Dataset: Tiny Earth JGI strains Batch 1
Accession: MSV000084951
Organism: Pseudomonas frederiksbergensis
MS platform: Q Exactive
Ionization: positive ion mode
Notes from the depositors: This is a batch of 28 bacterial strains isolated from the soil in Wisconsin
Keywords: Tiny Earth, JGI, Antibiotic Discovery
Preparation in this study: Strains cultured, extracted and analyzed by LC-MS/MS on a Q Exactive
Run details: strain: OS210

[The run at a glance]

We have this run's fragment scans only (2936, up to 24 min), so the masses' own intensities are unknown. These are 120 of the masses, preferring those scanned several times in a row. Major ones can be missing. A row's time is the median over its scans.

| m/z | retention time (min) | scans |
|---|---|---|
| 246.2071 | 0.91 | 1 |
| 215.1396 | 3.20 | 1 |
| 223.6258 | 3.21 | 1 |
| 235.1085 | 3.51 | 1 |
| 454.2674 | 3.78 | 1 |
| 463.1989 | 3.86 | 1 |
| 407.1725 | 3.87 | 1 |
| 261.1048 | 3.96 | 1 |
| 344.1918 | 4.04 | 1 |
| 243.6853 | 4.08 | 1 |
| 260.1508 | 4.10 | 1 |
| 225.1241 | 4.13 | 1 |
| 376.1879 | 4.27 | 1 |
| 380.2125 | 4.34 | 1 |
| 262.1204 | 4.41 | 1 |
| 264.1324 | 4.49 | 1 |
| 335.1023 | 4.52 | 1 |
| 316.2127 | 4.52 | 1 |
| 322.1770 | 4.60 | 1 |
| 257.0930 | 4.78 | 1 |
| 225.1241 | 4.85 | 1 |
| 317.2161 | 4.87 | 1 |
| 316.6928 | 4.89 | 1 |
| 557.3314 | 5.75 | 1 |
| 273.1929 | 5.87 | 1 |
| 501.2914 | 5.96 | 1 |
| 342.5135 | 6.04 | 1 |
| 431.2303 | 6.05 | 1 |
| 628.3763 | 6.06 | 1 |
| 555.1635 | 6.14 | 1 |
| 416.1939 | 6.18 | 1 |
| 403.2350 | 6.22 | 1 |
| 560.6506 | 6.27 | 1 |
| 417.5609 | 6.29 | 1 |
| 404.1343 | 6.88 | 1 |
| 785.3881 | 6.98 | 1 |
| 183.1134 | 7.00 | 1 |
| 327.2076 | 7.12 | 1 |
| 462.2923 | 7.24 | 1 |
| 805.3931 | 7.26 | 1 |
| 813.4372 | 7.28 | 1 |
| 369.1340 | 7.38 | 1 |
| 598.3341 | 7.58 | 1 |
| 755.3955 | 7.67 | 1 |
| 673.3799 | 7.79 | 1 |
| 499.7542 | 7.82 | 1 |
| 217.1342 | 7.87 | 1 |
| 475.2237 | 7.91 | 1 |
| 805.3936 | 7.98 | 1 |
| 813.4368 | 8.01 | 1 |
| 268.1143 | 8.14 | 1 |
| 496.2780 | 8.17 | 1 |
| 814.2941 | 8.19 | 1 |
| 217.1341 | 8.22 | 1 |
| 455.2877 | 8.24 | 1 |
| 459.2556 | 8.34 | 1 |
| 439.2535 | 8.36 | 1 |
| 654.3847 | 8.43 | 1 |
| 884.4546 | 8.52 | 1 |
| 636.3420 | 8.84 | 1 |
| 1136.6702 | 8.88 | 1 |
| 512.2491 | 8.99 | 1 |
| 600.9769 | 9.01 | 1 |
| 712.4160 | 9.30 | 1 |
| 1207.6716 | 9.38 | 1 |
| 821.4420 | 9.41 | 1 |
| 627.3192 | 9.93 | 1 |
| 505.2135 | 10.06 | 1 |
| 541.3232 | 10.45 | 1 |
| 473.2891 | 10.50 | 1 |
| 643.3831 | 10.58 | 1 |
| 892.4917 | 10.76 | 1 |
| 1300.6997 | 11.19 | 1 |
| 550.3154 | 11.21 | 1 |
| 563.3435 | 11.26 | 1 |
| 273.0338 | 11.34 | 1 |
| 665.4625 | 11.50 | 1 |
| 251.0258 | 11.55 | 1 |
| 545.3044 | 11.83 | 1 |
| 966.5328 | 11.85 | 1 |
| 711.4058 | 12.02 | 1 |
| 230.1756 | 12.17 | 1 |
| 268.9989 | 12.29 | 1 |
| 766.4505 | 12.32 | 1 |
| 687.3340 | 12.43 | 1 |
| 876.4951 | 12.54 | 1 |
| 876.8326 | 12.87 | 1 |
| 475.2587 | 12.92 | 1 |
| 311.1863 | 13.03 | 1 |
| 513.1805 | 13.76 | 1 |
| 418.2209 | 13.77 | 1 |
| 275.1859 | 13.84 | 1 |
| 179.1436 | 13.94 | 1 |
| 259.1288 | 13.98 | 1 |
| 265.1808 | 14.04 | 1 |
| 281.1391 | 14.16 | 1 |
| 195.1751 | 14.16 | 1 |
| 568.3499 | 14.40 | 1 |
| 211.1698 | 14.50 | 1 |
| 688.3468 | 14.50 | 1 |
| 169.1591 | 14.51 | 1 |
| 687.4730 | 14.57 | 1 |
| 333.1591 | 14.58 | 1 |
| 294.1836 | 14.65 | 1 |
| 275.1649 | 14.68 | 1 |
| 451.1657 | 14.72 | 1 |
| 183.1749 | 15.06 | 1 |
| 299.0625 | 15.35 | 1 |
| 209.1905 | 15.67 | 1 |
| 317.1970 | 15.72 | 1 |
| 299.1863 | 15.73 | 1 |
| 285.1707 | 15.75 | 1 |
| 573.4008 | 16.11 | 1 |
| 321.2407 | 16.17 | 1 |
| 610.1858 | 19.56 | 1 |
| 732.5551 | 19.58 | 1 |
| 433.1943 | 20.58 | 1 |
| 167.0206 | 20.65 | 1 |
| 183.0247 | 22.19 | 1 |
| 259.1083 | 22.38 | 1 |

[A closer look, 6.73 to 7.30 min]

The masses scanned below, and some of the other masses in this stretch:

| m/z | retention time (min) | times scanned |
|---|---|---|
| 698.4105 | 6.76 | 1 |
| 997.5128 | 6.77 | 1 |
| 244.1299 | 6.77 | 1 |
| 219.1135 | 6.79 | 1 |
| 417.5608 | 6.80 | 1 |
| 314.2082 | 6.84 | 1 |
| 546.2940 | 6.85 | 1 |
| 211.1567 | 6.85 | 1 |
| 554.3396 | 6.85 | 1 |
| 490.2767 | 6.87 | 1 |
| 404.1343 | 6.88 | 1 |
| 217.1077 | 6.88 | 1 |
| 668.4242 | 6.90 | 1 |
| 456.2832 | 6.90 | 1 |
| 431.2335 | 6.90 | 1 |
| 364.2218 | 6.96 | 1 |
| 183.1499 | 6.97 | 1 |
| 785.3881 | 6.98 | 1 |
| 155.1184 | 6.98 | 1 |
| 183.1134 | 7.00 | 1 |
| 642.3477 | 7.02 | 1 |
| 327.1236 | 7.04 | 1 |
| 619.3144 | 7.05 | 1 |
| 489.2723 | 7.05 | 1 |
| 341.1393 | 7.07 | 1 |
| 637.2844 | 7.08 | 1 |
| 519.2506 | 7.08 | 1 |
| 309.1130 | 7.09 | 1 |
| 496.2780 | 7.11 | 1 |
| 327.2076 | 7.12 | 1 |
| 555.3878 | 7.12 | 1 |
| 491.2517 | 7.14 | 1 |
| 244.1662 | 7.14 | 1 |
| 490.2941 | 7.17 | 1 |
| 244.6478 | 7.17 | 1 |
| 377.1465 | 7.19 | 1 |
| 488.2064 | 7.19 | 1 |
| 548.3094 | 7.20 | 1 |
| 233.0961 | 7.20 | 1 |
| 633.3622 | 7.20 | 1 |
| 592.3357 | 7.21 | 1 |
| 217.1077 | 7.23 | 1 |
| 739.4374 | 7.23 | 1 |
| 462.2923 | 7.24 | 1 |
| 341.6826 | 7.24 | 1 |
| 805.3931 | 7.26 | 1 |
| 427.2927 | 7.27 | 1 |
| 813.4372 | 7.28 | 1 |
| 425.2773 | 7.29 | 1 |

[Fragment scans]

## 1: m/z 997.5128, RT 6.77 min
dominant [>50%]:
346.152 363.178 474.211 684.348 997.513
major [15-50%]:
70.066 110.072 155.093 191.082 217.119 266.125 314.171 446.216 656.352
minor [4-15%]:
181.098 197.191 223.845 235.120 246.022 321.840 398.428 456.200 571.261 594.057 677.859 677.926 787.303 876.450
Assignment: Ion formula probably C46H69N12O13+. (p = 0.57).
Assigned peaks:
- 70.066 C4H8N+
- 110.072 C5H8N3+
- 155.093 C6H11N4O+
- 181.098 C9H13N2O2+
- 191.082 C10H11N2O2+
- 197.191 C13H25O+
- 217.119 C9H17N2O4+
- 235.120 C11H15N4O2+
- 266.125 C11H16N5O3+
- 571.261 C21H35N10O9+
- 787.303 C33H43N10O13+
- 876.450 C40H62N9O13+
- 997.513 C46H69N12O13+ (precursor)

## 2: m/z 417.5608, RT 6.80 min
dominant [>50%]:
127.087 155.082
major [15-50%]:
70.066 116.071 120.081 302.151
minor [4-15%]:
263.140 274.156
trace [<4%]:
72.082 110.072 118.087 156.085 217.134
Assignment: Small ions: 155.082 C7H11N2O2+, 127.087 C6H11N2O+, 120.081 C8H10N+, 116.071 C5H10NO2+.

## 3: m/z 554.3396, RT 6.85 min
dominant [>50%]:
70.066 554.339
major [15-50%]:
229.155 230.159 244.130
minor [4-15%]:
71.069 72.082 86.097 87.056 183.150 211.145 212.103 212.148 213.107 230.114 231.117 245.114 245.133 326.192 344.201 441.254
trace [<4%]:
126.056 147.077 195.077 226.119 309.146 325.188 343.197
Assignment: Likely formula C26H44N6O7 ([M+H]+, ion C26H45N6O7+). What was isolated is the M+1 isotope of that ion. (p = 0.88)

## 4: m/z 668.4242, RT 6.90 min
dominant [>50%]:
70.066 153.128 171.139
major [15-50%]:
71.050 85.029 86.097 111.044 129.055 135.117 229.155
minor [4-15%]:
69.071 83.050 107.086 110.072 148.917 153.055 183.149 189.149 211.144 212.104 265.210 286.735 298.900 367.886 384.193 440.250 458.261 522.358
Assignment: Ion formula C32H62NO13+; adduct and structure open. (p = 1.00).
Assigned peaks:
- 69.071 C5H9+
- 71.050 C4H7O+
- 83.050 C5H7O+
- 85.029 C4H5O2+
- 107.086 C8H11+
- 111.044 C6H7O2+
- 129.055 C6H9O3+
- 135.117 C10H15+
- 153.055 C8H9O3+
- 153.128 C10H17O+
- 171.139 C10H19O2+
- 189.149 C10H21O3+
- 440.250 C19H38NO10+
- 458.261 C19H40NO11+

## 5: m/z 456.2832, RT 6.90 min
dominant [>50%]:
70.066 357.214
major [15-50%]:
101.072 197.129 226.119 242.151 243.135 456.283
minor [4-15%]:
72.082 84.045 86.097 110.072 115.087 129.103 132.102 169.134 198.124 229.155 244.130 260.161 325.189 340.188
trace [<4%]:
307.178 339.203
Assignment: Likely formula C21H37N5O6 ([M+H]+, ion C21H38N5O6+). (p = 1.00).
Assigned peaks:
- 70.066 C4H8N+
- 72.082 C4H10N+
- 84.045 C4H6NO+
- 86.097 C5H12N+
- 101.072 C4H9N2O+
- 110.072 C5H8N3+
- 115.087 C5H11N2O+
- 129.103 C6H13N2O+
- 132.102 C6H14NO2+
- 169.134 C9H17N2O+
- 197.129 C10H17N2O2+
- 198.124 C9H16N3O2+
- 226.119 C10H16N3O3+
- 229.155 C11H21N2O3+
- 242.151 C11H20N3O3+
- 243.135 C11H19N2O4+
- 244.130 C10H18N3O4+
- 260.161 C11H22N3O4+
- 340.188 C16H26N3O5+
- 357.214 C16H29N4O5+ (loss of C5H9NO)
- 456.283 C21H38N5O6+ (precursor)

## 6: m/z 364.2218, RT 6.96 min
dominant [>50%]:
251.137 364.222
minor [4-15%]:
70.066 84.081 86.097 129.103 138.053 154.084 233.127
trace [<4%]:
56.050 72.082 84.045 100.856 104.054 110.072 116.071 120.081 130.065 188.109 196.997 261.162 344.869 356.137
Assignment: Likely formula C17H31N3O4 ([M+Na]+, ion C17H31N3NaO4+). (p = 0.96). Class: Carboxylic acids and derivatives.
Assigned peaks:
- 70.066 C4H8N+
- 72.082 C4H10N+
- 84.081 C5H10N+
- 86.097 C5H12N+
- 129.103 C6H13N2O+
- 138.053 C5H9NNaO2+
- 154.084 C6H13NNaO2+
- 233.127 C11H18N2NaO2+
- 251.137 C11H20N2NaO3+
- 364.222 C17H31N3NaO4+ (precursor)
Structure candidates for C17H31N3O4 [M+Na]+, most likely first:
- 13% diprotin A, CCC(C)C(N)C(=O)N1CCCC1C(=O)NC(C(=O)O)C(C)CC
- 87% none of these

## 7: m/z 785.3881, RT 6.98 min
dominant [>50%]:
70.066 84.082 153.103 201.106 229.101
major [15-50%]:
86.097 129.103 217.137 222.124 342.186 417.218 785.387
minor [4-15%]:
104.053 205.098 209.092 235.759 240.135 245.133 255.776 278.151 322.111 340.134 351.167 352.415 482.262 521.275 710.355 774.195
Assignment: Likely formula C34H56N8O11S ([M+H]+, ion C34H57N8O11S+). (p = 0.92). Class: Polypeptides.
Assigned peaks:
- 70.066 C4H8N+
- 84.082 C5H10N+
- 86.097 C5H12N+
- 104.053 C4H10NS+
- 129.103 C6H13N2O+
- 153.103 C8H13N2O+
- 209.092 C10H13N2O3+
- 217.137 C10H21N2OS+
- 222.124 C11H16N3O2+
- 240.135 C11H18N3O3+
- 278.151 C14H20N3O3+
- 710.355 C32H52N7O9S+ (loss of C2H5NO2)
- 785.387 C34H57N8O11S+ (precursor)

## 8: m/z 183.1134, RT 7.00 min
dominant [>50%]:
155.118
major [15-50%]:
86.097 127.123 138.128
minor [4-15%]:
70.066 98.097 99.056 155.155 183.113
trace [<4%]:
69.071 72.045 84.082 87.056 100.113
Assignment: Ion formula C9H15N2O2+; adduct and structure open. (p = 0.97). Class: Carboxylic acids and derivatives.
Assigned peaks:
- 70.066 C4H8N+
- 86.097 C5H12N+ (loss of C4H3NO2)
- 98.097 C6H12N+ (loss of C3H3NO2)
- 99.056 C4H7N2O+ (loss of C5H8O)
- 127.123 C7H15N2+ (loss of C2O2)
- 155.118 C8H15N2O+ (loss of CO)
- 183.113 C9H15N2O2+ (precursor)
Structure candidates for C9H14N2O2 [M+H]+, most likely first:
- 22% Cyclo(dehydroala-Leu), C=C1NC(=O)C(CC(C)C)NC1=O
- 4% Cyclo-(dehydroAla-Ile), C=C1NC(=O)C(C(C)CC)NC1=O
- 74% none of these

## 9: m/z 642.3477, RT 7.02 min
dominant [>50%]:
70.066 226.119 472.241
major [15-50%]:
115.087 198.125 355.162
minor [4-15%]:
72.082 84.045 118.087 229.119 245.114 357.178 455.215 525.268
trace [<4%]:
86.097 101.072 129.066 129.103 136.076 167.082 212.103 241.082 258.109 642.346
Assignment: Likely formula C28H47N7O10 ([M+H]+, ion C28H48N7O10+). (p = 0.98).
Assigned peaks:
- 70.066 C4H8N+
- 72.082 C4H10N+
- 84.045 C4H6NO+
- 115.087 C5H11N2O+
- 118.087 C5H12NO2+
- 198.125 C9H16N3O2+
- 226.119 C10H16N3O3+
- 229.119 C10H17N2O4+
- 245.114 C10H17N2O5+
- 455.215 C20H31N4O8+
- 472.241 C20H34N5O8+
- 525.268 C23H37N6O8+
- 642.346 C28H48N7O10+ (precursor)

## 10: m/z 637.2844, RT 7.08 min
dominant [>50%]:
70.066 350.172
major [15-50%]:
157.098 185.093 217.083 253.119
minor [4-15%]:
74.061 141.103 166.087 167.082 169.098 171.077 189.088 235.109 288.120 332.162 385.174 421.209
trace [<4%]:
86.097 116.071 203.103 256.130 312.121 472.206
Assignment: Likely formula C28H40N6O11 ([M+H]+, ion C28H41N6O11+). (p = 0.99).
Assigned peaks:
- 70.066 C4H8N+
- 74.061 C3H8NO+
- 141.103 C7H13N2O+
- 157.098 C7H13N2O2+
- 166.087 C9H12NO2+
- 167.082 C8H11N2O2+
- 169.098 C8H13N2O2+
- 171.077 C7H11N2O3+
- 185.093 C8H13N2O3+
- 189.088 C7H13N2O4+
- 217.083 C8H13N2O5+
- 235.109 C12H15N2O3+
- 253.119 C12H17N2O4+
- 288.120 C11H18N3O6+
- 332.162 C17H22N3O4+
- 350.172 C17H24N3O5+
- 385.174 C16H25N4O7+
Structure candidates for C28H40N6O11 [M+H]+, most likely first:
- 15% CC(NC(=O)C(CC(=O)O)NC(=O)C(N)C(C)O)C(=O)N1CCCC1C(=O)NC(CO)C(=O)NC(Cc1ccccc1)C(=O)O (in silico)
- 85% none of these

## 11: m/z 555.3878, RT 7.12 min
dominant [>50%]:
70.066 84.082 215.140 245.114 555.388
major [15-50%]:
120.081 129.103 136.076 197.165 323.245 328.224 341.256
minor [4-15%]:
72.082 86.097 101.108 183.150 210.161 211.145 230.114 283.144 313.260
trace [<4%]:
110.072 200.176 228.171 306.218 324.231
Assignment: Likely formula C27H50N6O6 ([M+H]+, ion C27H51N6O6+). (p = 0.95). Class: Polypeptides.
Assigned peaks:
- 70.066 C4H8N+
- 72.082 C4H10N+
- 84.082 C5H10N+
- 86.097 C5H12N+
- 101.108 C5H13N2+
- 120.081 C8H10N+
- 129.103 C6H13N2O+
- 136.076 C8H10NO+
- 183.150 C10H19N2O+
- 197.165 C11H21N2O+
- 210.161 C11H20N3O+
- 211.145 C11H19N2O2+
- 215.140 C10H19N2O3+
- 230.114 C9H16N3O4+
- 245.114 C10H17N2O5+
- 283.144 C17H19N2O2+
- 313.260 C16H33N4O2+
- 328.224 C16H30N3O4+
- 341.256 C17H33N4O3+
- 555.388 C27H51N6O6+ (precursor)

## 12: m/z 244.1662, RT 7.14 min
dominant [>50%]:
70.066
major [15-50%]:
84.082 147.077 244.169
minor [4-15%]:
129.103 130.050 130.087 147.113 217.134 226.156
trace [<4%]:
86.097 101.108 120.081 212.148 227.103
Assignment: Likely formula C11H21N3O3 ([M+H]+, ion C11H22N3O3+). (p = 0.87). Class: Carboxylic acids and derivatives.
Assigned peaks:
- 70.066 C4H8N+
- 84.082 C5H10N+
- 129.103 C6H13N2O+
- 130.050 C5H8NO3+
- 130.087 C6H12NO2+
- 147.077 C5H11N2O3+ (loss of C6H11N)
- 147.113 C6H15N2O2+ (loss of C5H7NO)
- 226.156 C11H20N3O2+ (loss of H2O)
Structure candidates for C11H21N3O3 [M+H]+, most likely first:
- 10% prolyllysine, NCCCCC(NC(=O)C1CCCN1)C(=O)O
- 8% N6-Prolyl-Lysine, NC(CCCCNC(=O)C1CCCN1)C(=O)O
- 82% none of these

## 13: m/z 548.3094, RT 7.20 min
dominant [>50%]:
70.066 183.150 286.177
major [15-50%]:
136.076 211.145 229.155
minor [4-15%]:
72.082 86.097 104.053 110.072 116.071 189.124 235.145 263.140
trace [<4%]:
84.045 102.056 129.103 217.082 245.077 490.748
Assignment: Ion formula C27H42N5O7+; adduct and structure open. (p = 1.00). Class: Polypeptides.
Assigned peaks:
- 70.066 C4H8N+
- 72.082 C4H10N+
- 86.097 C5H12N+
- 110.072 C5H8N3+
- 116.071 C5H10NO2+
- 136.076 C8H10NO+
- 183.150 C10H19N2O+
- 189.124 C8H17N2O3+
- 211.145 C11H19N2O2+
- 229.155 C11H21N2O3+
- 235.145 C13H19N2O2+
- 263.140 C14H19N2O3+
- 286.177 C13H24N3O4+

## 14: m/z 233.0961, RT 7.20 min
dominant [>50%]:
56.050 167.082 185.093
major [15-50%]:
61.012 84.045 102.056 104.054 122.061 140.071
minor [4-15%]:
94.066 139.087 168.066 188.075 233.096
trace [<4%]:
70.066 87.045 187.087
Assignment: Ion formula C9H17N2O3S+; adduct and structure open. (p = 0.99). Class: Carboxylic acids and derivatives.
Assigned peaks:
- 56.050 C3H6N+
- 61.012 C2H5S+
- 84.045 C4H6NO+
- 94.066 C6H8N+
- 102.056 C4H8NO2+
- 104.054 C4H10NS+
- 122.061 C7H8NO+
- 139.087 C7H11N2O+ (loss of C2H6O2S)
- 140.071 C7H10NO2+ (loss of C2H7NOS)
- 167.082 C8H11N2O2+
- 168.066 C8H10NO3+
- 185.093 C8H13N2O3+ (loss of CH4S)
- 188.075 C8H14NO2S+ (loss of CH3NO)
- 233.096 C9H17N2O3S+ (precursor)
Structure candidates for C9H16N2O3S [M+H]+, most likely first:
- 34% CSCCC(N)C(=O)NC1(C(=O)O)CC1
- 66% none of these

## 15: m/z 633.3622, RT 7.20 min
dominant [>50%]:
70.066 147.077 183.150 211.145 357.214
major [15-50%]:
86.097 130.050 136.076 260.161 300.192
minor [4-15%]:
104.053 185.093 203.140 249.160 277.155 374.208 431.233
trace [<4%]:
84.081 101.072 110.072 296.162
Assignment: Likely formula C31H48N6O8 ([M+H]+, ion C31H49N6O8+). (p = 0.95).
Assigned peaks:
- 70.066 C4H8N+
- 86.097 C5H12N+
- 130.050 C5H8NO3+
- 136.076 C8H10NO+
- 147.077 C5H11N2O3+
- 183.150 C10H19N2O+
- 185.093 C8H13N2O3+
- 203.140 C9H19N2O3+
- 211.145 C11H19N2O2+
- 249.160 C14H21N2O2+
- 260.161 C11H22N3O4+
- 277.155 C15H21N2O3+
- 300.192 C14H26N3O4+
- 357.214 C16H29N4O5+
- 374.208 C20H28N3O4+

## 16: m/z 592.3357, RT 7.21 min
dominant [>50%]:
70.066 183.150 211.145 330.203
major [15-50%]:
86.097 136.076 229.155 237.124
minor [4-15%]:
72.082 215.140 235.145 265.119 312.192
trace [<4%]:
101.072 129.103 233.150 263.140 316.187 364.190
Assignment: Likely formula C29H45N5O8 ([M+H]+, ion C29H46N5O8+). (p = 0.97).
Assigned peaks:
- 70.066 C4H8N+
- 72.082 C4H10N+
- 86.097 C5H12N+
- 136.076 C8H10NO+
- 183.150 C10H19N2O+
- 211.145 C11H19N2O2+
- 215.140 C10H19N2O3+
- 229.155 C11H21N2O3+
- 235.145 C13H19N2O2+
- 237.124 C12H17N2O3+
- 265.119 C13H17N2O4+
- 330.203 C15H28N3O5+

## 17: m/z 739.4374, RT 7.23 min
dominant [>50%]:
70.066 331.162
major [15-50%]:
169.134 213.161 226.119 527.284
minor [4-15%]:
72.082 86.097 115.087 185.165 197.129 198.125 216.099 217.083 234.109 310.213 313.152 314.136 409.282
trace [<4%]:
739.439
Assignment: Likely formula C34H58N8O10 ([M+H]+, ion C34H59N8O10+). (p = 0.96).
Assigned peaks:
- 70.066 C4H8N+
- 72.082 C4H10N+
- 86.097 C5H12N+
- 115.087 C5H11N2O+
- 169.134 C9H17N2O+
- 185.165 C10H21N2O+
- 197.129 C10H17N2O2+
- 198.125 C9H16N3O2+
- 213.161 C11H21N2O2+
- 216.099 C8H14N3O4+
- 217.083 C8H13N2O5+
- 226.119 C10H16N3O3+
- 234.109 C8H16N3O5+
- 310.213 C16H28N3O3+
- 313.152 C13H21N4O5+
- 314.136 C13H20N3O6+
- 527.284 C23H39N6O8+
- 739.439 C34H59N8O10+ (precursor)

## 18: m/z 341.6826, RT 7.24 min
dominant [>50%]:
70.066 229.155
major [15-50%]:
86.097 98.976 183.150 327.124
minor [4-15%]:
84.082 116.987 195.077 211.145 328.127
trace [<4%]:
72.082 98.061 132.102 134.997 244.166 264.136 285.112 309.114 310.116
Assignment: Small ions: 86.097 C5H12N+, 84.082 C5H10N+.

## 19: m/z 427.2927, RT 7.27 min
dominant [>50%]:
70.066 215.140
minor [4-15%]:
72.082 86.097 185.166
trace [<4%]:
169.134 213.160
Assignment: Likely formula C21H38N4O5 ([M+H]+, ion C21H39N4O5+). (p = 1.00). Class: Polypeptides.
Assigned peaks:
- 70.066 C4H8N+
- 72.082 C4H10N+
- 86.097 C5H12N+
- 185.166 C10H21N2O+
- 215.140 C10H19N2O3+
Structure candidates for C21H38N4O5 [M+H]+, most likely first:
- 15% CC(C)CC(NC(=O)C(N)C(C)C)C(=O)N1CCCC1C(=O)NC(C(=O)O)C(C)C
- 7% CCC(C)C(NC(=O)C(N)C(C)C)C(=O)N1CCCC1C(=O)NC(C(=O)O)C(C)C (in silico)
- 78% none of these

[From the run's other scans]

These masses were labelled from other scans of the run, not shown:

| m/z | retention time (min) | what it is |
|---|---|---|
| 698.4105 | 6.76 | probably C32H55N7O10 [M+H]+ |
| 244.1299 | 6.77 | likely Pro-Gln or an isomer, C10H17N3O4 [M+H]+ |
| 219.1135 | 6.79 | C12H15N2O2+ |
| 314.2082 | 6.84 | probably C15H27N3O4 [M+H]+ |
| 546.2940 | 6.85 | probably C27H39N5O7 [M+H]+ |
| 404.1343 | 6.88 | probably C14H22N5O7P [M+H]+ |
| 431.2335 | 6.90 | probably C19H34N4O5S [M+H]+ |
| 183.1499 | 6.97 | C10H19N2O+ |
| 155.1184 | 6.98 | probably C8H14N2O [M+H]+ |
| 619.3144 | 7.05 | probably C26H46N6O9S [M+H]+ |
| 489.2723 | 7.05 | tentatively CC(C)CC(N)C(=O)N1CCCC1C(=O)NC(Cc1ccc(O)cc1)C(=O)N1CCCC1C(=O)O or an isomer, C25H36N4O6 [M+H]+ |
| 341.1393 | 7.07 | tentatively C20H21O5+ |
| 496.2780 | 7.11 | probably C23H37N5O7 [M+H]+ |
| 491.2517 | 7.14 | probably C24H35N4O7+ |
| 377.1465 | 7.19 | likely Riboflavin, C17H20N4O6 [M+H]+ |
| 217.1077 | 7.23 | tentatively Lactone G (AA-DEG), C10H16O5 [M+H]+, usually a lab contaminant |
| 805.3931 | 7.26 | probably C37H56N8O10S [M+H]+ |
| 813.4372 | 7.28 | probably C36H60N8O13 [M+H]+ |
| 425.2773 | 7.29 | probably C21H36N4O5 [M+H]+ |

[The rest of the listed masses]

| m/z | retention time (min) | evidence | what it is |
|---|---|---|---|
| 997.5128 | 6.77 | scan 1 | tentatively C46H69N12O13+ |
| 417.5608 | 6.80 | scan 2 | unknown |
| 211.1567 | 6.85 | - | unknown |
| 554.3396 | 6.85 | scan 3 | perhaps an isotope peak of C26H45N6O7+ |
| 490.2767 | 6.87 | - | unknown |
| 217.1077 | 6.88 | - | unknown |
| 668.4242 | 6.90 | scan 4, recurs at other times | C32H62NO13+ (perhaps background, or a peak's tail) |
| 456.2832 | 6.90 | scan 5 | probably C21H37N5O6 [M+H]+ |
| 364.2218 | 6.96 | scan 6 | probably C17H31N3O4 [M+Na]+ |
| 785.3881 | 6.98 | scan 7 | probably C34H56N8O11S [M+H]+ |
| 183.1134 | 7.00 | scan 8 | C9H15N2O2+ |
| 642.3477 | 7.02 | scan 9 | probably C28H47N7O10 [M+H]+ |
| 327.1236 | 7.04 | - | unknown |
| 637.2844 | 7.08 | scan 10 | probably C28H40N6O11 [M+H]+ |
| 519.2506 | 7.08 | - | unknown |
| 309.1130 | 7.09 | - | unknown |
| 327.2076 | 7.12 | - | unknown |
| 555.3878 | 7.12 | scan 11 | probably C27H50N6O6 [M+H]+ |
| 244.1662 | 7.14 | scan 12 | probably C11H21N3O3 [M+H]+ |
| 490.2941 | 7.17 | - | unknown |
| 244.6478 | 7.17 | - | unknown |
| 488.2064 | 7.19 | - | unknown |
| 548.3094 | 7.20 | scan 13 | C27H42N5O7+ |
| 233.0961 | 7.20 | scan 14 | C9H17N2O3S+ |
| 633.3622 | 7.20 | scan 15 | probably C31H48N6O8 [M+H]+ |
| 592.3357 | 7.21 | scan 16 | probably C29H45N5O8 [M+H]+ |
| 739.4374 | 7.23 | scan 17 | probably C34H58N8O10 [M+H]+ |
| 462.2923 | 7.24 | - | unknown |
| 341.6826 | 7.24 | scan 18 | unknown |
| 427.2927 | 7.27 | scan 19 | probably C21H38N4O5 [M+H]+ |